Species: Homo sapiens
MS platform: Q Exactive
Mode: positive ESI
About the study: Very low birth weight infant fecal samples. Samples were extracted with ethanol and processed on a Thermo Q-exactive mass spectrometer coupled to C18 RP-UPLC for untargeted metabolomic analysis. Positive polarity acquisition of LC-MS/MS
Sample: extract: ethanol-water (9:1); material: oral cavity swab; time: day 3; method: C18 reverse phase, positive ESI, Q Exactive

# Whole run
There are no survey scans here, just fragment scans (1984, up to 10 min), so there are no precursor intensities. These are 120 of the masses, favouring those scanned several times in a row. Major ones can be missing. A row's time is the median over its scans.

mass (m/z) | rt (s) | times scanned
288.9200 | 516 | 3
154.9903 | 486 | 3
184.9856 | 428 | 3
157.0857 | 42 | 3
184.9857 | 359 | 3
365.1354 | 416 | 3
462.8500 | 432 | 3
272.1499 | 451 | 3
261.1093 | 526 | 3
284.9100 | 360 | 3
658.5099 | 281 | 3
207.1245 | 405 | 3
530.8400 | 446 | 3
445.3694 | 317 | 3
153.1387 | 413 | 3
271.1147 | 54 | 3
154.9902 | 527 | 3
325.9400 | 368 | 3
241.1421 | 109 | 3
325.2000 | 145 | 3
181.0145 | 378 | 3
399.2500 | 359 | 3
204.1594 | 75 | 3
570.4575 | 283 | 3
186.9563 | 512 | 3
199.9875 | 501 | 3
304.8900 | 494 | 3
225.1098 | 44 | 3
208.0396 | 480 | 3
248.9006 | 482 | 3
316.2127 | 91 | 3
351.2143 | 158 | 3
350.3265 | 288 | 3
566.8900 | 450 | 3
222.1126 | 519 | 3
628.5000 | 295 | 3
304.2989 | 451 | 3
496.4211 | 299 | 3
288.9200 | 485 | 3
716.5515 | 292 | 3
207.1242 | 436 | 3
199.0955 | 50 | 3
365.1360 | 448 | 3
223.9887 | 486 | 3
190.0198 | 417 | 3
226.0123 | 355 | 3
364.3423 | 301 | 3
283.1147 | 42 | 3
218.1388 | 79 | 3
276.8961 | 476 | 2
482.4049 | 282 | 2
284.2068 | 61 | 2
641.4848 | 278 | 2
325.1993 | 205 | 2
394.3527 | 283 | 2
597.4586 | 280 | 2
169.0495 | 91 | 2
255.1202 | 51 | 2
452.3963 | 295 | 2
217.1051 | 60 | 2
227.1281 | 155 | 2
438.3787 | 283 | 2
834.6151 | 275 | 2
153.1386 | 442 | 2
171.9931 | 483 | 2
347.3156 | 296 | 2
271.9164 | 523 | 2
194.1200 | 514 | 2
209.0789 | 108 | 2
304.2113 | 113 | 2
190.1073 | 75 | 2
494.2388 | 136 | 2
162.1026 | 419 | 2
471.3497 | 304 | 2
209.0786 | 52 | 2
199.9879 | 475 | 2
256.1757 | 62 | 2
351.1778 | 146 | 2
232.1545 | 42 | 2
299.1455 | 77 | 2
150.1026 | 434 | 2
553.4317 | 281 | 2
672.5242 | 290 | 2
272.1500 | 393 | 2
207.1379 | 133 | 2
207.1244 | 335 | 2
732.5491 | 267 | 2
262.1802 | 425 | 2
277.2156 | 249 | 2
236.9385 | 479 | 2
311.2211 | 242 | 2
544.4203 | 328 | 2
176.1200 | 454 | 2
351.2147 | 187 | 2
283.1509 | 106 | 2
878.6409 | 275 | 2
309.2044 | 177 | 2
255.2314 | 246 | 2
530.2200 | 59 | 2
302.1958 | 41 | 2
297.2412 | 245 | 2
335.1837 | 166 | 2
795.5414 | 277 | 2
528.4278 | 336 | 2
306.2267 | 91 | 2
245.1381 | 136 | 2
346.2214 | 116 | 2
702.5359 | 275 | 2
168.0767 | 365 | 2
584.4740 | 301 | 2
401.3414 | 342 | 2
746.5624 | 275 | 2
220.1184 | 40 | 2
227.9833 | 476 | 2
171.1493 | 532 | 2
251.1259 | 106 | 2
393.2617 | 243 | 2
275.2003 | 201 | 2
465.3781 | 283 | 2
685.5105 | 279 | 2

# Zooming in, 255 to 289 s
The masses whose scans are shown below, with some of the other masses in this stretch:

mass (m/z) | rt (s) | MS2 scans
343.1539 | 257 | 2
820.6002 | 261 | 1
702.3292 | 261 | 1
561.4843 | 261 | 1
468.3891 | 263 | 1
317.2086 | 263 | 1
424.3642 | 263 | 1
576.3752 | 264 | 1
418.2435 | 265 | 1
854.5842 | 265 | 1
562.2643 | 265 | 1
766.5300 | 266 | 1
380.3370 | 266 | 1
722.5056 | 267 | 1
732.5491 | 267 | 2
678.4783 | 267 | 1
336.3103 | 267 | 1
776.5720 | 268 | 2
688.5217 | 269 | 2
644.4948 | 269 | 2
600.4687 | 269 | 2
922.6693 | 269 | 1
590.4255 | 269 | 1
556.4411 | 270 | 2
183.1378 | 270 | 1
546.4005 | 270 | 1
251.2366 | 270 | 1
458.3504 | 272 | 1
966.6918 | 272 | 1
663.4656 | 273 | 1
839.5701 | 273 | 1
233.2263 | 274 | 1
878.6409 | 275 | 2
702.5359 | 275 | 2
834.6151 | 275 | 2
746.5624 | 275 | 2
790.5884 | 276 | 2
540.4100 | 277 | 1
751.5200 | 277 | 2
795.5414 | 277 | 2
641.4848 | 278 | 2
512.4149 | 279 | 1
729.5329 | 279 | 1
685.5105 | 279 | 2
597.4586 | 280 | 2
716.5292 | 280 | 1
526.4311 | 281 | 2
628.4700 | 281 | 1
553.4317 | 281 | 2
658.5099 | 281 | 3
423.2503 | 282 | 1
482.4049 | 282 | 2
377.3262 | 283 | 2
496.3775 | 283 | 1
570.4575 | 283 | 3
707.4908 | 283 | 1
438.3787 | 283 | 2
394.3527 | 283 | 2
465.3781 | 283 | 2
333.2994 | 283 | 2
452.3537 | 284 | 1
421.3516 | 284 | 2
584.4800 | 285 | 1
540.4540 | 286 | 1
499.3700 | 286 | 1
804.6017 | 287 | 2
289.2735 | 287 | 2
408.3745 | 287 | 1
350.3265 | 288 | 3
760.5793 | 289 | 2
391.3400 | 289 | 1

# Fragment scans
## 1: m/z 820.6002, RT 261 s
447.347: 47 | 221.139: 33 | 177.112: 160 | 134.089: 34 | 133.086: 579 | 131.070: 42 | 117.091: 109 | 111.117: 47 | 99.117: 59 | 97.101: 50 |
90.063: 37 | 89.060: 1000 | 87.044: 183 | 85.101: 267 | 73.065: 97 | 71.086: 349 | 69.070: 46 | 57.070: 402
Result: Likely formula C40H82O15 ([M+NH4]+, ion C40H86NO15+). Estimated probability 0.88.
Ranked candidates for C40H82O15 [M+NH4]+: CCCCCCCCCCCCOCCOCCOCCOCCOCCOCCOCCOCCOCCOCCOCCOCCOCCOCCO (42%); other (58%)
Assigned peaks: 57.070: C4H9+; 69.070: C5H9+; 71.086: C5H11+; 73.065: C4H9O+; 85.101: C6H13+; 87.044: C4H7O2+; 89.060: C4H9O2+; 97.101: C7H13+; 99.117: C7H15+; 111.117: C8H15+; 117.091: C6H13O2+; 131.070: C6H11O3+; 133.086: C6H13O3+; 177.112: C8H17O4+; 447.347: C28H47O4+

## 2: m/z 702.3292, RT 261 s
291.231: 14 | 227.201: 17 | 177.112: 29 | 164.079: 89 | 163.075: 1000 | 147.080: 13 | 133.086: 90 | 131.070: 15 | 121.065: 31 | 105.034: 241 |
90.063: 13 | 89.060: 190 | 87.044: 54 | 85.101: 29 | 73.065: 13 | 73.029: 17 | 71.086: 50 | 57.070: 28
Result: Tentatively Di(propylene glycol) dibenzoate, CC(COCC(C)OC(=O)c1ccccc1)OC(=O)c1ccccc1 (C20H22O5, [2M+NH4]+). Estimated probability 0.56. Class: Benzene and substituted derivatives. Another ion of the same compound would help confirm this.
Assigned peaks: 71.086: C5H11+; 87.044: C4H7O2+; 105.034: C7H5O+; 163.075: C10H11O2+

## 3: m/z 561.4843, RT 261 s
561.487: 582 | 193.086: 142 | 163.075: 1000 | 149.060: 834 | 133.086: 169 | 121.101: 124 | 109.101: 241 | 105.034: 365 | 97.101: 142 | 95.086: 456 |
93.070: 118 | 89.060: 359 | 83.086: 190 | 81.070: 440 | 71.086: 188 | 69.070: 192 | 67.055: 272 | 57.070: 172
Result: The ion is C36H65O4+. A better scan would help confirm this. Estimated probability 0.93.
Ranked candidates for C36H66O5 [M+H-H2O]+: CCCCCCC(O)CC=CCCCCCCCC(=O)OC(=O)CCCCCCCC=CCC(O)CCCCCC (3%); CCCCCC=CCC(CCCCCCCCC(=O)O)OC(CC=CCCCCC)CCCCCCCCC(=O)O (3%); CCCCCCC(CC=CCCCCCCCC(=O)O)OC(CC=CCCCCCCCC(=O)O)CCCCCC (3%); CCCCCCC(O)CC=CCCCCCCCC(=O)OC(CC=CCCCCCCCC(=O)O)CCCCCC (3%); other (88%)
Assigned peaks: 57.070: C4H9+; 67.055: C5H7+; 69.070: C5H9+; 71.086: C5H11+; 81.070: C6H9+; 83.086: C6H11+; 93.070: C7H9+; 95.086: C7H11+; 97.101: C7H13+; 105.034: C7H5O+; 109.101: C8H13+; 121.101: C9H13+; 149.060: C9H9O2+; 163.075: C10H11O2+; 193.086: C11H13O3+; 561.487: C36H65O4+ (precursor)

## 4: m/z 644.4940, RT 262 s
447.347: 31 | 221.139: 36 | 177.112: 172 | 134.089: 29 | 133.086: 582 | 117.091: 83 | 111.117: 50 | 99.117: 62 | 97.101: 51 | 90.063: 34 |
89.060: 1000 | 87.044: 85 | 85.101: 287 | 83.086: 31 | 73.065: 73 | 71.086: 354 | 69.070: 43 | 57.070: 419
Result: [M+NH4]+ of C32H66O11; a weak lead is CCCCCCCCCCCCOCCOCCOCCOCCOCCOCCOCCOCCOCCOCCO or something close to it. Estimated probability 0.54.
Assigned peaks: 57.070: C4H9+; 69.070: C5H9+; 71.086: C5H11+; 73.065: C4H9O+; 85.101: C6H13+; 87.044: C4H7O2+; 89.060: C4H9O2+; 97.101: C7H13+; 99.117: C7H15+; 111.117: C8H15+; 117.091: C6H13O2+; 133.086: C6H13O3+; 177.112: C8H17O4+

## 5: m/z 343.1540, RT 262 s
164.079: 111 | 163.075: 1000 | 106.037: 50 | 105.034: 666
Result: Comes out with scan 2, and together they fit one molecule, C20H22O5, as [2M+NH4]+ there and [M+H]+ here. Tentatively Di(propylene glycol) dibenzoate, CC(COCC(C)OC(=O)c1ccccc1)OC(=O)c1ccccc1 (C20H22O5, [M+H]+). Estimated probability 0.61.
Ranked candidates for C20H22O5 [M+H]+: Di(propylene glycol) dibenzoate, CC(COCC(C)OC(=O)c1ccccc1)OC(=O)c1ccccc1 (61%); 2-(2-benzoyloxypropoxy)propyl benzoate, CC(COC(=O)c1ccccc1)OCC(C)OC(=O)c1ccccc1 (11%); 3-(3-benzoyloxypropoxy)propyl benzoate, O=C(OCCCOCCCOC(=O)c1ccccc1)c1ccccc1 (10%); 2-(1-benzoyloxypropan-2-yloxy)propyl benzoate, CC(COC(=O)c1ccccc1)OC(C)COC(=O)c1ccccc1 (9%); other (9%)
Assigned peaks: 105.034: C7H5O+; 163.075: C10H11O2+ (C10H12O3 lost)

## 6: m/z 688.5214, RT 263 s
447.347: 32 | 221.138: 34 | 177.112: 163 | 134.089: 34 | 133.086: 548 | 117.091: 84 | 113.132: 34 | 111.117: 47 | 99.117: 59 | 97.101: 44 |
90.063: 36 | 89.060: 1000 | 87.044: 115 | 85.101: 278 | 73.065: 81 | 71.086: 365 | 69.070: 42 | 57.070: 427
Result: [M+NH4]+ of C34H70O12; a weak lead is CCCCCCCCCCCCOCCOCCOCCOCCOCCOCCOCCOCCOCCOCCOCCO or something close to it. Estimated probability 0.57.
Assigned peaks: 57.070: C4H9+; 69.070: C5H9+; 71.086: C5H11+; 73.065: C4H9O+; 85.101: C6H13+; 87.044: C4H7O2+; 89.060: C4H9O2+; 97.101: C7H13+; 99.117: C7H15+; 111.117: C8H15+; 117.091: C6H13O2+; 133.086: C6H13O3+; 177.112: C8H17O4+

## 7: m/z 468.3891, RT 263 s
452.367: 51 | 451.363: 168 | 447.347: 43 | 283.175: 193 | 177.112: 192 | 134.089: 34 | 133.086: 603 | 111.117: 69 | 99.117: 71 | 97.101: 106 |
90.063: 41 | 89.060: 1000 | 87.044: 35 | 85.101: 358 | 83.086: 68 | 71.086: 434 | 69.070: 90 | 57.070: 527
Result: [M+NH4]+ of C24H50O7; a weak lead is Hexaethylene glycol monododecyl ether, CCCCCCCCCCCCOCCOCCOCCOCCOCCOCCO or something close to it. Estimated probability 0.57.
Assigned peaks: 57.070: C4H9+; 69.070: C5H9+; 71.086: C5H11+; 83.086: C6H11+; 85.101: C6H13+; 97.101: C7H13+; 99.117: C7H15+; 111.117: C8H15+; 283.175: C12H27O7+ (C12H27N lost); 451.363: C24H51O7+ (NH3 lost)

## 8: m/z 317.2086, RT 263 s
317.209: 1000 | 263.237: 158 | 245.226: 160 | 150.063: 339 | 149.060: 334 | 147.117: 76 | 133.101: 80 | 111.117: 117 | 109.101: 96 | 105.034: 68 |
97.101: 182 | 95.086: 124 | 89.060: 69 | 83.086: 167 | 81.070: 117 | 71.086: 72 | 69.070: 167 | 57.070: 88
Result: Tentative composition C18H30NaO3+. Another ion of the same compound would help confirm this. Estimated probability 0.90.
Assigned peaks: 57.070: C4H9+; 69.070: C5H9+; 71.086: C5H11+; 81.070: C6H9+; 83.086: C6H11+; 95.086: C7H11+; 97.101: C7H13+; 105.034: C7H5O+; 109.101: C8H13+; 111.117: C8H15+; 133.101: C10H13+ (C8H17NaO3 lost); 147.117: C11H15+ (C7H15NaO3 lost); 149.060: C9H9O2+; 317.209: C18H30NaO3+ (precursor)

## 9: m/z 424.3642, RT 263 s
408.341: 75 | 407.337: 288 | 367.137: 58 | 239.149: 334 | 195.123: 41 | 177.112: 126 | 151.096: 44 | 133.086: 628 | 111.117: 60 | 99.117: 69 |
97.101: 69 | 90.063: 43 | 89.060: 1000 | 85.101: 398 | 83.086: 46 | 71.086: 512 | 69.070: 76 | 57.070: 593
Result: [M+NH4]+ of C22H46O6; a weak lead is Laureth-5, CCCCCCCCCCCCOCCOCCOCCOCCOCCO or something close to it. Estimated probability 0.68. Class: Organooxygen compounds.
Assigned peaks: 57.070: C4H9+; 69.070: C5H9+; 71.086: C5H11+; 83.086: C6H11+; 85.101: C6H13+; 97.101: C7H13+; 99.117: C7H15+; 111.117: C8H15+; 151.096: C6H15O4+; 195.123: C8H19O5+; 239.149: C10H23O6+ (C12H27N lost); 407.337: C22H47O6+ (NH3 lost)

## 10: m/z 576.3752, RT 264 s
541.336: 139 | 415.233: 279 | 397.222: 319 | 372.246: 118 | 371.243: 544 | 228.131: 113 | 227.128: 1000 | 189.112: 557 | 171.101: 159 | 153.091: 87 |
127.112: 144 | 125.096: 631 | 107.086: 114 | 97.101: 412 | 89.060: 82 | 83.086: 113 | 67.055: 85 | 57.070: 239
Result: Tentative composition C29H54NO10+.
Assigned peaks: 57.070: C4H9+; 67.055: C5H7+; 83.086: C6H11+; 89.060: C4H9O2+; 97.101: C7H13+; 107.086: C8H11+; 125.096: C8H13O+; 127.112: C8H15O+; 153.091: C9H13O2+; 171.101: C9H15O3+; 189.112: C9H17O4+; 227.128: C12H19O4+; 371.243: C20H35O6+; 415.233: C21H35O8+ (C8H19NO2 lost); 541.336: C29H49O9+ (H2O + NH3 lost)

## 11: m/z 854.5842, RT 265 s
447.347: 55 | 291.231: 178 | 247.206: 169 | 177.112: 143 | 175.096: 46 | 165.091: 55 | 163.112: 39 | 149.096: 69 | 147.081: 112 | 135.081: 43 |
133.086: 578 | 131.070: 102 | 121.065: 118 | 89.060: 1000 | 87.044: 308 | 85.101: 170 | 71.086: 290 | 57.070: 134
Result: [M+NH4]+ of C43H80O15; a weak lead is CCCCCCCCCc1ccc(OCCOCCOCCOCCOCCOCCOCCOCCOCCOCCOCCOCCOCCOCCO)cc1 or something close to it. Estimated probability 0.52.
Ranked candidates for C43H80O15 [M+NH4]+: CCCCCCCCCc1ccc(OCCOCCOCCOCCOCCOCCOCCOCCOCCOCCOCCOCCOCCOCCO)cc1 (33%); CCC(C)CCC(CC)c1ccc(OCCOCCOCCOCCOCCOCCOCCOCCOCCOCCOCCOCCOCCOCCO)cc1 (6%); CCCCCCC(C)(C)c1ccc(OCCOCCOCCOCCOCCOCCOCCOCCOCCOCCOCCOCCOCCOCCO)cc1 (4%); other (57%)
Assigned peaks: 57.070: C4H9+; 71.086: C5H11+; 85.101: C6H13+; 87.044: C4H7O2+; 89.060: C4H9O2+; 121.065: C8H9O+; 131.070: C6H11O3+; 133.086: C6H13O3+; 135.081: C9H11O+; 147.081: C10H11O+; 149.096: C10H13O+; 165.091: C10H13O2+; 175.096: C8H15O4+; 177.112: C8H17O4+; 247.206: C17H27O+; 291.231: C19H31O2+; 447.347: C28H47O4+

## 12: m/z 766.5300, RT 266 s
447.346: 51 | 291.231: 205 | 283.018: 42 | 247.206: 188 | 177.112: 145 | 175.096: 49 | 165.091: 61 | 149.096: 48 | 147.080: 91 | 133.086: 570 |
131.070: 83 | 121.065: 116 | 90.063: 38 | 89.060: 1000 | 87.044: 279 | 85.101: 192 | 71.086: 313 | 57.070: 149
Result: [M+NH4]+ of C39H72O13; a weak lead is CCCCCCCCCc1ccc(OCCOCCOCCOCCOCCOCCOCCOCCOCCOCCOCCOCCO)cc1 or something close to it. Estimated probability 0.53. Class: Phenol ethers.
Ranked candidates for C39H72O13 [M+NH4]+: CCCCCCCCCc1ccc(OCCOCCOCCOCCOCCOCCOCCOCCOCCOCCOCCOCCO)cc1 (34%); CCCCCCC(C)(C)c1ccc(OCCOCCOCCOCCOCCOCCOCCOCCOCCOCCOCCOCCO)cc1 (10%); CCC(C)CCC(CC)c1ccc(OCCOCCOCCOCCOCCOCCOCCOCCOCCOCCOCCOCCO)cc1 (6%); CCCCC(CCCC)c1ccc(OCCOCCOCCOCCOCCOCCOCCOCCOCCOCCOCCOCCO)cc1 (3%); other (47%)
Assigned peaks: 57.070: C4H9+; 71.086: C5H11+; 85.101: C6H13+; 87.044: C4H7O2+; 89.060: C4H9O2+; 121.065: C8H9O+; 131.070: C6H11O3+; 133.086: C6H13O3+; 147.080: C10H11O+; 149.096: C10H13O+; 165.091: C10H13O2+; 175.096: C8H15O4+; 177.112: C8H17O4+; 247.206: C17H27O+; 291.231: C19H31O2+

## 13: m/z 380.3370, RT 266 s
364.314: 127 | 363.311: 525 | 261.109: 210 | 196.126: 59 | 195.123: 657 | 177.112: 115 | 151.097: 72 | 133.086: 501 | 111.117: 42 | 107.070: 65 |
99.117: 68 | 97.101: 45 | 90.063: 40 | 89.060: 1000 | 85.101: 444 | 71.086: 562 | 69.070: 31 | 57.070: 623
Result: Likely 3,6,9,12-Tetraoxatetracosan-1-ol, CCCCCCCCCCCCOCCOCCOCCOCCO or a close isomer (C20H42O5, [M+NH4]+). Estimated probability 0.78. Class: Organooxygen compounds.
Assigned peaks: 57.070: C4H9+; 71.086: C5H11+; 85.101: C6H13+; 97.101: C7H13+; 99.117: C7H15+; 107.070: C4H11O3+; 111.117: C8H15+; 151.097: C6H15O4+; 195.123: C8H19O5+ (C12H27N lost); 363.311: C20H43O5+ (NH3 lost)

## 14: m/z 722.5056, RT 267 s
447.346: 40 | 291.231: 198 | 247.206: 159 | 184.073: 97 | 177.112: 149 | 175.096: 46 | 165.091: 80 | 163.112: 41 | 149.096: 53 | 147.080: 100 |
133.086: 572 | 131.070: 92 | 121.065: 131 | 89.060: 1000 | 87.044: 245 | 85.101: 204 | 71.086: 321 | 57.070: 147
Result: [M+NH4]+ of C37H68O12; a weak lead is CCCCCCCCCc1ccc(OCCOCCOCCOCCOCCOCCOCCOCCOCCOCCOCCO)cc1 or something close to it. Estimated probability 0.52.
Ranked candidates for C37H68O12 [M+NH4]+: CCCCCCCCCc1ccc(OCCOCCOCCOCCOCCOCCOCCOCCOCCOCCOCCO)cc1 (37%); CCCCCCC(C)(C)c1ccc(OCCOCCOCCOCCOCCOCCOCCOCCOCCOCCOCCO)cc1 (11%); CCC(C)CCC(CC)c1ccc(OCCOCCOCCOCCOCCOCCOCCOCCOCCOCCOCCO)cc1 (6%); other (46%)
Assigned peaks: 57.070: C4H9+; 71.086: C5H11+; 85.101: C6H13+; 87.044: C4H7O2+; 89.060: C4H9O2+; 121.065: C8H9O+; 131.070: C6H11O3+; 133.086: C6H13O3+; 147.080: C10H11O+; 149.096: C10H13O+; 163.112: C11H15O+; 165.091: C10H13O2+; 175.096: C8H15O4+; 177.112: C8H17O4+; 247.206: C17H27O+; 291.231: C19H31O2+

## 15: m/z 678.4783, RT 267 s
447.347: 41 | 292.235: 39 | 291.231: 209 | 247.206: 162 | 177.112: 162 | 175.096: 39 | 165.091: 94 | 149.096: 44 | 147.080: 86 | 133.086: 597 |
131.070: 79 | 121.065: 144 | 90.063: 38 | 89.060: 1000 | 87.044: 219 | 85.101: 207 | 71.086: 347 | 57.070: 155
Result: Likely formula C35H64O11 ([M+NH4]+, ion C35H68NO11+). Estimated probability 0.97.
Ranked candidates for C35H64O11 [M+NH4]+: CCCCCCCCCc1ccc(OCCOCCOCCOCCOCCOCCOCCOCCOCCOCCO)cc1 (29%); CCCCCCC(C)(C)c1ccc(OCCOCCOCCOCCOCCOCCOCCOCCOCCOCCO)cc1 (14%); CC(C)C(C)CC(C)(C)c1ccc(OCCOCCOCCOCCOCCOCCOCCOCCOCCOCCO)cc1 (6%); CC(C)CCCCCCc1ccc(OCCOCCOCCOCCOCCOCCOCCOCCOCCOCCO)cc1 (3%); other (48%)
Assigned peaks: 57.070: C4H9+; 71.086: C5H11+; 85.101: C6H13+; 87.044: C4H7O2+; 89.060: C4H9O2+; 121.065: C8H9O+; 131.070: C6H11O3+; 133.086: C6H13O3+; 147.080: C10H11O+; 149.096: C10H13O+; 165.091: C10H13O2+; 177.112: C8H17O4+; 247.206: C17H27O+; 291.231: C19H31O2+

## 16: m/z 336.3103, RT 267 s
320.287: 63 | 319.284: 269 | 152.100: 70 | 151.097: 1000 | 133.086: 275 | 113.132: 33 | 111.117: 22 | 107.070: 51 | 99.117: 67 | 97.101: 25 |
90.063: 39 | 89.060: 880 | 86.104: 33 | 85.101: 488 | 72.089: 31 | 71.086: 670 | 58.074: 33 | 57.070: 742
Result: Likely Triethylene Glycol Monododecyl Ether, CCCCCCCCCCCCOCCOCCOCCO or a close isomer (C18H38O4, [M+NH4]+). Estimated probability 0.79. Class: Organooxygen compounds.
Assigned peaks: 57.070: C4H9+; 71.086: C5H11+; 85.101: C6H13+; 99.117: C7H15+; 107.070: C4H11O3+; 151.097: C6H15O4+ (C12H27N lost); 319.284: C18H39O4+ (NH3 lost)

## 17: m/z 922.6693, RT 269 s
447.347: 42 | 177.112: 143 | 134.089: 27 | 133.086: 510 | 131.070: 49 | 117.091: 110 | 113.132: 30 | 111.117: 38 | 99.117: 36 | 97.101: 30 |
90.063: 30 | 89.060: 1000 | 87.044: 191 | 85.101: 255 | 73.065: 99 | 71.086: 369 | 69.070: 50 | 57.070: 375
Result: [M+NH4]+ of C45H92O17; a weak lead is CCCCCCCCCCCCCOCCOCCOCCOCCOCCOCCOCCOCCOCCOCCOCCOCCOCCOCCOCCOCCO or something close to it. Estimated probability 0.51.
Ranked candidates for C45H92O17 [M+NH4]+: CCCCCCCCCCCCCOCCOCCOCCOCCOCCOCCOCCOCCOCCOCCOCCOCCOCCOCCOCCOCCO (33%); CC(C)CCCCCCCCCCOCCOCCOCCOCCOCCOCCOCCOCCOCCOCCOCCOCCOCCOCCOCCOCCO (9%); other (58%)
Assigned peaks: 57.070: C4H9+; 69.070: C5H9+; 71.086: C5H11+; 73.065: C4H9O+; 85.101: C6H13+; 87.044: C4H7O2+; 89.060: C4H9O2+; 117.091: C6H13O2+; 131.070: C6H11O3+; 133.086: C6H13O3+; 177.112: C8H17O4+; 447.347: C28H47O4+

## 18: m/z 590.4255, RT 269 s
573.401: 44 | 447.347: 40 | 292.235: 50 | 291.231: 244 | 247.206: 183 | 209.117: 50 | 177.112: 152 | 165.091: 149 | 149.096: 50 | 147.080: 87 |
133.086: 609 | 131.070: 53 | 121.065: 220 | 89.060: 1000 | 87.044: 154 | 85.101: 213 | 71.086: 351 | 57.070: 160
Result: [M+NH4]+ of C31H56O9; a weak lead is CCCCCCCCCc1ccc(OCCOCCOCCOCCOCCOCCOCCOCCO)cc1 or something close to it. Estimated probability 0.53. Class: Phenol ethers.
Ranked candidates for C31H56O9 [M+NH4]+: CCCCCCCCCc1ccc(OCCOCCOCCOCCOCCOCCOCCOCCO)cc1 (42%); CCCCCCC(C)(C)c1ccc(OCCOCCOCCOCCOCCOCCOCCOCCO)cc1 (7%); CCC(C)CCC(CC)c1ccc(OCCOCCOCCOCCOCCOCCOCCOCCO)cc1 (3%); other (48%)
Assigned peaks: 57.070: C4H9+; 71.086: C5H11+; 85.101: C6H13+; 87.044: C4H7O2+; 121.065: C8H9O+; 131.070: C6H11O3+; 147.080: C10H11O+; 149.096: C10H13O+; 165.091: C10H13O2+; 209.117: C12H17O3+; 247.206: C17H27O+; 291.231: C19H31O2+; 573.401: C31H57O9+ (NH3 lost)

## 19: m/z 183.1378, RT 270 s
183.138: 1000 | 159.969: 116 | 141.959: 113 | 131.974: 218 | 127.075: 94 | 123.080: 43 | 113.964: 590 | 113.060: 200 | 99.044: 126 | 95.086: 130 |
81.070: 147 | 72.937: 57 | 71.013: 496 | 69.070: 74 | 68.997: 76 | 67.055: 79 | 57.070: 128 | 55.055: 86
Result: Likely formula C11H18O2 ([M+H]+, ion C11H19O2+). Estimated probability 0.95.
Assigned peaks: 55.055: C4H7+ (C7H12O2 lost); 57.070: C4H9+ (C7H10O2 lost); 67.055: C5H7+ (C6H12O2 lost); 68.997: C3HO2+ (C8H18 lost); 69.070: C5H9+ (C6H10O2 lost); 71.013: C3H3O2+ (C8H16 lost); 81.070: C6H9+ (C5H10O2 lost); 95.086: C7H11+ (C4H8O2 lost); 99.044: C5H7O2+ (C6H12 lost); 113.060: C6H9O2+ (C5H10 lost); 123.080: C8H11O+ (C3H8O lost); 127.075: C7H11O2+ (C4H8 lost); 183.138: C11H19O2+ (precursor)

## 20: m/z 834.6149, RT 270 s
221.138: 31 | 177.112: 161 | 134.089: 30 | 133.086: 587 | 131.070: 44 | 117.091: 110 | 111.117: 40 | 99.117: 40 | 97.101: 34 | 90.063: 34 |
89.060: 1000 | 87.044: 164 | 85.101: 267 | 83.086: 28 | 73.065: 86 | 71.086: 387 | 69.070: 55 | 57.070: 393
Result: Likely formula C41H84O15 ([M+NH4]+, ion C41H88NO15+). Estimated probability 0.83.
Ranked candidates for C41H84O15 [M+NH4]+: CCCCCCCCCCCCCOCCOCCOCCOCCOCCOCCOCCOCCOCCOCCOCCOCCOCCOCCO (28%); CC(C)CCCCCCCCCCOCCOCCOCCOCCOCCOCCOCCOCCOCCOCCOCCOCCOCCOCCO (6%); other (66%)
Assigned peaks: 57.070: C4H9+; 69.070: C5H9+; 71.086: C5H11+; 73.065: C4H9O+; 85.101: C6H13+; 87.044: C4H7O2+; 89.060: C4H9O2+; 99.117: C7H15+; 111.117: C8H15+; 117.091: C6H13O2+; 131.070: C6H11O3+; 133.086: C6H13O3+; 177.112: C8H17O4+

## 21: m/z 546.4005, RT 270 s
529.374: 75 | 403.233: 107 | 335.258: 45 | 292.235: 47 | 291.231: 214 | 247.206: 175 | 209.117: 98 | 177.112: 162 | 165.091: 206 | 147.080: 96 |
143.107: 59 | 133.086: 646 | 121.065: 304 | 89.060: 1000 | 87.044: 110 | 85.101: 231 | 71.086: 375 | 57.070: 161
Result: [M+NH4]+ of C29H52O8; a weak lead is CCCCCCCCCc1ccc(OCCOCCOCCOCCOCCOCCOCCO)cc1 or something close to it. Estimated probability 0.52. Class: Benzene and substituted derivatives.
Ranked candidates for C29H52O8 [M+NH4]+: CCCCCCCCCc1ccc(OCCOCCOCCOCCOCCOCCOCCO)cc1 (22%); CCCCCCC(C)(C)c1ccc(OCCOCCOCCOCCOCCOCCOCCO)cc1 (18%); other (60%)
Assigned peaks: 57.070: C4H9+; 71.086: C5H11+; 85.101: C6H13+; 87.044: C4H7O2+; 121.065: C8H9O+; 143.107: C8H15O2+; 147.080: C10H11O+; 165.091: C10H13O2+; 209.117: C12H17O3+; 247.206: C17H27O+; 291.231: C19H31O2+; 403.233: C20H35O8+ (C9H21N lost); 529.374: C29H53O8+ (NH3 lost)

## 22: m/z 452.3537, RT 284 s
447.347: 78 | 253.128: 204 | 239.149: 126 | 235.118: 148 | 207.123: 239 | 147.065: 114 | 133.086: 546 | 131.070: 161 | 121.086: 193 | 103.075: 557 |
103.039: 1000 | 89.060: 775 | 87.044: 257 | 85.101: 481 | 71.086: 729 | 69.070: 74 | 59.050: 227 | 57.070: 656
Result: Likely formula C23H46O7 ([M+NH4]+, ion C23H50NO7+). A better scan would help confirm this. Estimated probability 0.87.
Ranked candidates for C23H46O7 [M+NH4]+: CCCCCCCCCCCCCOCCOCCOCCOCCOCC(=O)O (25%); CCCCCCCCCCCCCOC(=O)COCCOCCOCCOCCO (14%); other (61%)
Assigned peaks: 57.070: C4H9+; 59.050: C3H7O+; 69.070: C5H9+; 71.086: C5H11+; 85.101: C6H13+; 87.044: C4H7O2+; 89.060: C4H9O2+; 103.039: C4H7O3+; 103.075: C5H11O2+; 121.086: C5H13O3+; 131.070: C6H11O3+; 133.086: C6H13O3+; 147.065: C6H11O4+; 207.123: C9H19O5+; 235.118: C10H19O6+; 239.149: C10H23O6+; 253.128: C10H21O7+ (C13H29N lost)

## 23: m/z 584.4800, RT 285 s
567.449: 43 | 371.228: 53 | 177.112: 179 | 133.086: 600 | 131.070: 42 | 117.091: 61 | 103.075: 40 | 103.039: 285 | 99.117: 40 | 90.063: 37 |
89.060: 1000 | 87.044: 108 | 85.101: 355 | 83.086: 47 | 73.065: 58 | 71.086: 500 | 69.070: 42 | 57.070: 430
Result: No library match. Formula: undetermined. Low-mass fragments fit 103.039 C4H7O3+, 89.060 C4H9O2+, 87.044 C4H7O2+, 85.101 C6H13+, 71.086 C5H11+, 57.070 C4H9+.

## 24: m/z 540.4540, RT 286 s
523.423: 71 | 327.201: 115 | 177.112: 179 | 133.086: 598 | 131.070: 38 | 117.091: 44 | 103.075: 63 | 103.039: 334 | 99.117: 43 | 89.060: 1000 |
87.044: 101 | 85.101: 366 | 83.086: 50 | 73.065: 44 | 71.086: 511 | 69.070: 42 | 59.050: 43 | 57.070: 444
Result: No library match. Formula: undetermined. Low-mass fragments fit 103.039 C4H7O3+, 89.060 C4H9O2+, 87.044 C4H7O2+, 85.101 C6H13+, 71.086 C5H11+, 57.070 C4H9+.

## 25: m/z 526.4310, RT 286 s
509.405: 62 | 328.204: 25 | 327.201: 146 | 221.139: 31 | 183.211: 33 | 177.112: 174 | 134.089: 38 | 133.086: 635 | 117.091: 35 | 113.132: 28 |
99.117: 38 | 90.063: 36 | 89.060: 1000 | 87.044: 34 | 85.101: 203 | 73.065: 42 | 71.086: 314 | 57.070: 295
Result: [M+NH4]+ of C27H56O8; a weak lead is CCCCCCCCCCCCCOCCOCCOCCOCCOCCOCCOCCO or something close to it. Estimated probability 0.69.
Assigned peaks: 57.070: C4H9+; 71.086: C5H11+; 73.065: C4H9O+; 85.101: C6H13+; 327.201: C14H31O8+ (C13H29N lost); 509.405: C27H57O8+ (NH3 lost)

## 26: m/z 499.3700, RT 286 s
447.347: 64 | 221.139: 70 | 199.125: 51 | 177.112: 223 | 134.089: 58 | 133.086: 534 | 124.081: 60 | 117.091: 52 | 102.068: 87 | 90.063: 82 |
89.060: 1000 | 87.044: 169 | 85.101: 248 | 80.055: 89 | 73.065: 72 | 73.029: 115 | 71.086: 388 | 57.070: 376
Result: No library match. Formula: undetermined. Low-mass fragments fit 89.060 C4H9O2+, 87.044 C4H7O2+, 85.101 C6H13+, 73.029 C3H5O2+, 71.086 C5H11+, 57.070 C4H9+.

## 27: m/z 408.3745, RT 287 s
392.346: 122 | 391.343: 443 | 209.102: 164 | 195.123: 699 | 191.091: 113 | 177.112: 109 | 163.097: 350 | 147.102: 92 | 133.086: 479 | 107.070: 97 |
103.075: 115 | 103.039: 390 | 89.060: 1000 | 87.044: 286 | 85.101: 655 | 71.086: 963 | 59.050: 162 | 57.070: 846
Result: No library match. Formula: undetermined. Low-mass fragments fit 107.070 C4H11O3+, 103.039 C4H7O3+, 89.060 C4H9O2+, 87.044 C4H7O2+, 85.101 C6H13+, 71.086 C5H11+, 59.050 C3H7O+, 57.070 C4H9+.

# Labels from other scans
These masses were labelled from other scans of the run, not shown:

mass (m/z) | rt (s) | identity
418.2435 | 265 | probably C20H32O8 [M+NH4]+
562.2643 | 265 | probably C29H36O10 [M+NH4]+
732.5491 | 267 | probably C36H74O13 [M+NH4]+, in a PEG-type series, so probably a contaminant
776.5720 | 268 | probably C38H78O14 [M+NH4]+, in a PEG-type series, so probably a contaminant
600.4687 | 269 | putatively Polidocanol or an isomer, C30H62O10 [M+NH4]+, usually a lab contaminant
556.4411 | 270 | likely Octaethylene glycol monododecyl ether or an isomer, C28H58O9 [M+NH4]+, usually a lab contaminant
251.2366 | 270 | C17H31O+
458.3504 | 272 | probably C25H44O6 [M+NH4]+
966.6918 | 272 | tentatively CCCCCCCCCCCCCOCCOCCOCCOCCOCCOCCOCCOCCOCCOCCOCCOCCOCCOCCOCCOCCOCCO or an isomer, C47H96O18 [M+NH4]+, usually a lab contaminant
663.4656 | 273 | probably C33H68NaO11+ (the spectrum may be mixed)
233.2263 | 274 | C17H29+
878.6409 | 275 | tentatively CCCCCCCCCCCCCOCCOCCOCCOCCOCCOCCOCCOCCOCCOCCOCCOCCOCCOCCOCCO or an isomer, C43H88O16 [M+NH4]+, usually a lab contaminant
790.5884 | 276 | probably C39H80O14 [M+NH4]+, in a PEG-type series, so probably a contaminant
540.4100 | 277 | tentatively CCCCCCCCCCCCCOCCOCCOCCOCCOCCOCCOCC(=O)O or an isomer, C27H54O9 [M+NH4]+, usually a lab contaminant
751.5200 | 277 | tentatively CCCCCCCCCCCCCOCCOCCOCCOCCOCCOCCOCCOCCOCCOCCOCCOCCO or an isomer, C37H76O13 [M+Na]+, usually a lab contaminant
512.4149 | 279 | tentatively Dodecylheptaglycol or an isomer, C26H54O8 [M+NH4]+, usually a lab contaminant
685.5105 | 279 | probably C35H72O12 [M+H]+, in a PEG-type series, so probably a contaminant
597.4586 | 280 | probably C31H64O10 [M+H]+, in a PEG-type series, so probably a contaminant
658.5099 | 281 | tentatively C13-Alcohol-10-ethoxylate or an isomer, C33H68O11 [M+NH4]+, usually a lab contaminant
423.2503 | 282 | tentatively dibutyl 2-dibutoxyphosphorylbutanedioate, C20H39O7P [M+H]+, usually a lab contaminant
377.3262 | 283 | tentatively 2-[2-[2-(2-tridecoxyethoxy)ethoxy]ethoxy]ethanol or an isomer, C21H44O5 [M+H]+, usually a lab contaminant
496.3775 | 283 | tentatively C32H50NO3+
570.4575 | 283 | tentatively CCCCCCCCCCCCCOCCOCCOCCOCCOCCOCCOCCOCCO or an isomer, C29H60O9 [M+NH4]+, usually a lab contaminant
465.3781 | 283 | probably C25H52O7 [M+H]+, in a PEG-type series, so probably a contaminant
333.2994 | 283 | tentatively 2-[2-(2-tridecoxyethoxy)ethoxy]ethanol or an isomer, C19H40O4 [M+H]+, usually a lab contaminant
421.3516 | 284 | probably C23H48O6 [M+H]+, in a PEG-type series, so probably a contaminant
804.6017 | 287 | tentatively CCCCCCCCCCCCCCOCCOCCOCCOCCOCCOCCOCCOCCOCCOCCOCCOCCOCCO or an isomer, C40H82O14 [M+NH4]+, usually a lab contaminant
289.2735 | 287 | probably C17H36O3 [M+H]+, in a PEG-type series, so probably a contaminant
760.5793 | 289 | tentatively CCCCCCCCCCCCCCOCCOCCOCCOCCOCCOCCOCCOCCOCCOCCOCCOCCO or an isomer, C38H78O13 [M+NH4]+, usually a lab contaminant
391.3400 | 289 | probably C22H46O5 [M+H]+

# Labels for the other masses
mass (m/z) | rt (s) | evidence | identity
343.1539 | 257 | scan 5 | tentatively Di(propylene glycol) dibenzoate, C20H22O5 [M+H]+, usually a lab contaminant
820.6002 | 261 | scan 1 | probably C40H82O15 [M+NH4]+, in a PEG-type series, so probably a contaminant
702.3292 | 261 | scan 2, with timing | probably [2M+NH4]+ of the molecule that gives 343.1539 (tentatively Di(propylene glycol) dibenzoate), usually a lab contaminant
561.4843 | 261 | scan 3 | probably C36H65O4+
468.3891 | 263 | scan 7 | tentatively Hexaethylene glycol monododecyl ether or an isomer, C24H50O7 [M+NH4]+, usually a lab contaminant
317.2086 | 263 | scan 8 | tentatively C18H30NaO3+
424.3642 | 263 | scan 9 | tentatively Laureth-5 or an isomer, C22H46O6 [M+NH4]+, usually a lab contaminant
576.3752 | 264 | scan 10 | tentatively C29H54NO10+
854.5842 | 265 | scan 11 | tentatively CCCCCCCCCc1ccc(OCCOCCOCCOCCOCCOCCOCCOCCOCCOCCOCCOCCOCCOCCO)cc1 or an isomer, C43H80O15 [M+NH4]+, usually a lab contaminant
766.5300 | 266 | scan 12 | tentatively CCCCCCCCCc1ccc(OCCOCCOCCOCCOCCOCCOCCOCCOCCOCCOCCOCCO)cc1 or an isomer, C39H72O13 [M+NH4]+, usually a lab contaminant
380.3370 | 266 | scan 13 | likely 3,6,9,12-Tetraoxatetracosan-1-ol or an isomer, C20H42O5 [M+NH4]+, usually a lab contaminant
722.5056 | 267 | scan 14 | tentatively CCCCCCCCCc1ccc(OCCOCCOCCOCCOCCOCCOCCOCCOCCOCCOCCO)cc1 or an isomer, C37H68O12 [M+NH4]+, usually a lab contaminant
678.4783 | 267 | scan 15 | probably C35H64O11 [M+NH4]+, in a PEG-type series, so probably a contaminant
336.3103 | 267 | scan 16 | likely Triethylene Glycol Monododecyl Ether or an isomer, C18H38O4 [M+NH4]+, usually a lab contaminant
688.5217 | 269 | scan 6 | tentatively CCCCCCCCCCCCOCCOCCOCCOCCOCCOCCOCCOCCOCCOCCOCCO or an isomer, C34H70O12 [M+NH4]+, usually a lab contaminant
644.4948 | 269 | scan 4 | tentatively CCCCCCCCCCCCOCCOCCOCCOCCOCCOCCOCCOCCOCCOCCO or an isomer, C32H66O11 [M+NH4]+, usually a lab contaminant
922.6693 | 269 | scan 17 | tentatively CCCCCCCCCCCCCOCCOCCOCCOCCOCCOCCOCCOCCOCCOCCOCCOCCOCCOCCOCCOCCO or an isomer, C45H92O17 [M+NH4]+, usually a lab contaminant
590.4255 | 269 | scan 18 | tentatively CCCCCCCCCc1ccc(OCCOCCOCCOCCOCCOCCOCCOCCO)cc1 or an isomer, C31H56O9 [M+NH4]+, usually a lab contaminant
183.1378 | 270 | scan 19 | probably C11H18O2 [M+H]+
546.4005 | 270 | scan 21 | tentatively CCCCCCCCCc1ccc(OCCOCCOCCOCCOCCOCCOCCO)cc1 or an isomer, C29H52O8 [M+NH4]+, usually a lab contaminant
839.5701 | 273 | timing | probably [M+Na]+ of the molecule that gives 834.6151 (C41H84O15), in a PEG-type series, so probably a contaminant
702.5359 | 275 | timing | probably [M+NH4]+ of the molecule that gives 685.5105 (C35H72O12), in a PEG-type series, so probably a contaminant
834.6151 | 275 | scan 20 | probably C41H84O15 [M+NH4]+, in a PEG-type series, so probably a contaminant
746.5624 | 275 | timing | probably [M+NH4]+ of the molecule that gives 751.5200 (C37H76O13), usually a lab contaminant
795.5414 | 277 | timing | probably [M+Na]+ of the molecule that gives 790.5884 (C39H80O14), in a PEG-type series, so probably a contaminant
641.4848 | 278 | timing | probably [M+H]+ of the molecule that gives 658.5099 (tentatively C13-Alcohol-10-ethoxylate or an isomer), usually a lab contaminant
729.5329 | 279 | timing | probably [M+H]+ of the molecule that gives 751.5200 (C37H76O13), usually a lab contaminant
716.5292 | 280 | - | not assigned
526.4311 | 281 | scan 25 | tentatively CCCCCCCCCCCCCOCCOCCOCCOCCOCCOCCOCCO or an isomer, C27H56O8 [M+NH4]+, usually a lab contaminant
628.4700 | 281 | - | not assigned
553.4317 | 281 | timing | probably [M+H]+ of the molecule that gives 570.4575 (tentatively CCCCCCCCCCCCCOCCOCCOCCOCCOCCOCCOCCOCCO or an isomer), usually a lab contaminant
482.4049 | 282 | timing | probably [M+NH4]+ of the molecule that gives 465.3781 (C25H52O7), in a PEG-type series, so probably a contaminant
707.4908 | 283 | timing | probably [M+Na]+ of the molecule that gives 685.5105 (C35H72O12), in a PEG-type series, so probably a contaminant
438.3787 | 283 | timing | probably [M+NH4]+ of the molecule that gives 421.3516 (C23H48O6), in a PEG-type series, so probably a contaminant
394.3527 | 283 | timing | probably [M+NH4]+ of the molecule that gives 377.3262 (C21H44O5), usually a lab contaminant
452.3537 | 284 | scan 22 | probably C23H46O7 [M+NH4]+
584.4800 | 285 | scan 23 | not assigned
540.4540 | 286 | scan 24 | not assigned
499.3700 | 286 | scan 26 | not assigned
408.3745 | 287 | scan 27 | not assigned
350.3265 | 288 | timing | probably [M+NH4]+ of the molecule that gives 333.2994 (tentatively 2-[2-(2-tridecoxyethoxy)ethoxy]ethanol or an isomer), usually a lab contaminant

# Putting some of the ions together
- At 257 s, 2 masses probably come from one molecule, tentatively Di(propylene glycol) dibenzoate (C20H22O5), usually a lab contaminant: 343.1539 [M+H]+ and 702.3292 [2M+NH4]+.
- At 275 s, 2 masses probably come from one molecule, C41H84O15, in a PEG-type series, so probably a contaminant: 834.6151 [M+NH4]+ and 839.5701 [M+Na]+.
- At 276 s, 2 masses probably come from one molecule, C39H80O14, in a PEG-type series, so probably a contaminant: 790.5884 [M+NH4]+ and 795.5414 [M+Na]+.
- At 277 s, 3 masses probably come from one molecule, tentatively CCCCCCCCCCCCCOCCOCCOCCOCCOCCOCCOCCOCCOCCOCCOCCOCCO or an isomer (C37H76O13), usually a lab contaminant: 751.5200 [M+Na]+, 729.5329 [M+H]+ and 746.5624 [M+NH4]+.
- At 279 s, 3 masses probably come from one molecule, C35H72O12, in a PEG-type series, so probably a contaminant: 685.5105 [M+H]+, 707.4908 [M+Na]+ and 702.5359 [M+NH4]+.
- At 281 s, 2 masses probably come from one molecule, tentatively C13-Alcohol-10-ethoxylate or an isomer (C33H68O11), usually a lab contaminant: 658.5099 [M+NH4]+ and 641.4848 [M+H]+.
- At 283 s, 2 masses probably come from one molecule, tentatively 2-[2-[2-(2-tridecoxyethoxy)ethoxy]ethoxy]ethanol or an isomer (C21H44O5), usually a lab contaminant: 377.3262 [M+H]+ and 394.3527 [M+NH4]+.
- At 283 s, 2 masses probably come from one molecule, tentatively CCCCCCCCCCCCCOCCOCCOCCOCCOCCOCCOCCOCCO or an isomer (C29H60O9), usually a lab contaminant: 570.4575 [M+NH4]+ and 553.4317 [M+H]+.
- At 283 s, 2 masses probably come from one molecule, C25H52O7, in a PEG-type series, so probably a contaminant: 465.3781 [M+H]+ and 482.4049 [M+NH4]+.
- At 283 s, 2 masses probably come from one molecule, tentatively 2-[2-(2-tridecoxyethoxy)ethoxy]ethanol or an isomer (C19H40O4), usually a lab contaminant: 333.2994 [M+H]+ and 350.3265 [M+NH4]+.
- At 284 s, 2 masses probably come from one molecule, C23H48O6, in a PEG-type series, so probably a contaminant: 421.3516 [M+H]+ and 438.3787 [M+NH4]+.